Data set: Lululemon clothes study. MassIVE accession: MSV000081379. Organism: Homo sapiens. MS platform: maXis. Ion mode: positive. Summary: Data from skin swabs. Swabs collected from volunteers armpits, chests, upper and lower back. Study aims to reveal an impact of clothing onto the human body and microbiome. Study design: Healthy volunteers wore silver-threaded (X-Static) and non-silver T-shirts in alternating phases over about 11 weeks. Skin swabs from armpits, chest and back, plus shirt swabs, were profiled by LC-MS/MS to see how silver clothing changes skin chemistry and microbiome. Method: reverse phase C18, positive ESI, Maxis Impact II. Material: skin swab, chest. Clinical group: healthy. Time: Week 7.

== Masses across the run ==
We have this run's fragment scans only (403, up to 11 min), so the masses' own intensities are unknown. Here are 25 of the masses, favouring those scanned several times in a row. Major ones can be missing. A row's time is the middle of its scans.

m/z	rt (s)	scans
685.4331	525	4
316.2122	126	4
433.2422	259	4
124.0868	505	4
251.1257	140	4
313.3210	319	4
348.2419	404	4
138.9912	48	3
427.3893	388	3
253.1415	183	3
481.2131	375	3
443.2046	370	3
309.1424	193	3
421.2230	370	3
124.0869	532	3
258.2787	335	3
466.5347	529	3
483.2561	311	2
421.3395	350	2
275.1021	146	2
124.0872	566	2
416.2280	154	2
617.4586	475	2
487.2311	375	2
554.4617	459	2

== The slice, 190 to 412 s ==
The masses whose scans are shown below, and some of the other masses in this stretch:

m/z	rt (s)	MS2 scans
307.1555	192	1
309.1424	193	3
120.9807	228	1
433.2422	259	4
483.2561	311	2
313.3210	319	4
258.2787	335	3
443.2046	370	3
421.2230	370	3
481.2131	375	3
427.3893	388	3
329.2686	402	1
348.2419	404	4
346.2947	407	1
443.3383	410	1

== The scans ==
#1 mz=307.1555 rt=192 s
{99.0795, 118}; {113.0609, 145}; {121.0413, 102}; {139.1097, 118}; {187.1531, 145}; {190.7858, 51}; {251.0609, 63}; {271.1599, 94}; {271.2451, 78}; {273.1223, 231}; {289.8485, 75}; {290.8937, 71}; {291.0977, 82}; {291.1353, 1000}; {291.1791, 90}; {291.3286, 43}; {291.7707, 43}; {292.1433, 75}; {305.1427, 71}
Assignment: Best ion formula, uncertain: C17H23O5+. A better scan would help confirm this. Much of the strong signal is not assigned to this ion.

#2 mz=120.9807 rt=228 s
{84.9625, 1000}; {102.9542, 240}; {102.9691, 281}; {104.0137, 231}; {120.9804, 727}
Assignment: Probably not a sample metabolite as such: calcium adduct ion, CaCH5O4+. A better scan would help confirm this.

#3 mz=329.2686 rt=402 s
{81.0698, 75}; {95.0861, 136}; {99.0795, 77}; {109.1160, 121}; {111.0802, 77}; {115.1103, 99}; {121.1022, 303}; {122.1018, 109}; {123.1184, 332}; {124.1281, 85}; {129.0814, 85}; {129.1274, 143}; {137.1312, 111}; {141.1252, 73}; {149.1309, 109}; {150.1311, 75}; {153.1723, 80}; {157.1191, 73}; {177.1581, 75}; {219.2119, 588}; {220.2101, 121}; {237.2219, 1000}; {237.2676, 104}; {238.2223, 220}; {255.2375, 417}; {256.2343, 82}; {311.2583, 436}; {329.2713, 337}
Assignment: Tentatively the lipid MG 16:1 (C19H36O4, [M+H]+).
Peaks: 329.2713 C19H37O4+ (precursor); 311.2583 C19H35O3+ loss of H2O; 237.2219 C16H29O+ loss of C3H8O3; 219.2119 C16H27+; 149.1309 C11H17+; 137.1312 C10H17+; 129.1274 C8H17O+; 123.1184 C9H15+; 121.1022 C9H13+; 115.1103 C7H15O+; 111.0802 C7H11O+; 99.0795 C6H11O+; 95.0861 C7H11+; 81.0698 C6H9+

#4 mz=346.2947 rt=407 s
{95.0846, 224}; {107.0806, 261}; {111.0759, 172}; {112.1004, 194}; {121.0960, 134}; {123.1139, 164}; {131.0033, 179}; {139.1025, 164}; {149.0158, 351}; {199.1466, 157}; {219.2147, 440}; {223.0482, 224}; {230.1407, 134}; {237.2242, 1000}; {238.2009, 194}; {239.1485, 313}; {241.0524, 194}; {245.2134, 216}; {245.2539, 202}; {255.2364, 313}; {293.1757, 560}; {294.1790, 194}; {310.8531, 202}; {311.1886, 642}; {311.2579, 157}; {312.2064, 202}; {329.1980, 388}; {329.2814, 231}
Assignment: Comes out with scan 3, and together they fit one molecule, C19H36O4, as [M+H]+ there and [M+NH4]+ here. The ion is then C19H40NO4+.

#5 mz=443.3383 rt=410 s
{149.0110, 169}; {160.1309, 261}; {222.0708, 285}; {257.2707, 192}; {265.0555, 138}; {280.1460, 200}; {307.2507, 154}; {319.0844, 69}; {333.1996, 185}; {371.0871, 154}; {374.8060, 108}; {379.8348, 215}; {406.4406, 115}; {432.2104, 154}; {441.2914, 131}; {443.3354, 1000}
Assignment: Best ion formula, uncertain: C23H48NaO6+. This ion alone may not settle the call. Much of the strong signal is not assigned to this ion.

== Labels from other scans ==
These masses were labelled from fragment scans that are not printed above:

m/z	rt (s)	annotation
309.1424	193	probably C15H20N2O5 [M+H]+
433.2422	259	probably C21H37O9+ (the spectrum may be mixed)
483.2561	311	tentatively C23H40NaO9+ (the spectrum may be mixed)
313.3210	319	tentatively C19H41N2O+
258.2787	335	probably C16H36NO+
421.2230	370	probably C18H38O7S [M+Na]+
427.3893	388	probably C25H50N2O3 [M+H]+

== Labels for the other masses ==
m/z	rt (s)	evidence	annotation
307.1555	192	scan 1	tentatively C17H23O5+ (the spectrum may be mixed)
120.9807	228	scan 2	probably a calcium adduct ion
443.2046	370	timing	probably [M+2Na-H]+ of the molecule that gives 421.2230 (C18H38O7S)
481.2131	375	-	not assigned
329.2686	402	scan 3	tentatively MG 16:1, C19H36O4 [M+H]+
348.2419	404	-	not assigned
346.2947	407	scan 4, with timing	probably [M+NH4]+ of the molecule that gives 329.2686 (tentatively MG 16:1)
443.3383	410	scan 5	tentatively C23H48NaO6+ (the spectrum may be mixed)

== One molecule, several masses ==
- At 370 s, 2 masses probably come from one molecule, C18H38O7S: 421.2230 [M+Na]+ and 443.2046 [M+2Na-H]+.
- At 402 s, 2 masses probably come from one molecule, tentatively MG 16:1 (C19H36O4): 329.2686 [M+H]+ and 346.2947 [M+NH4]+.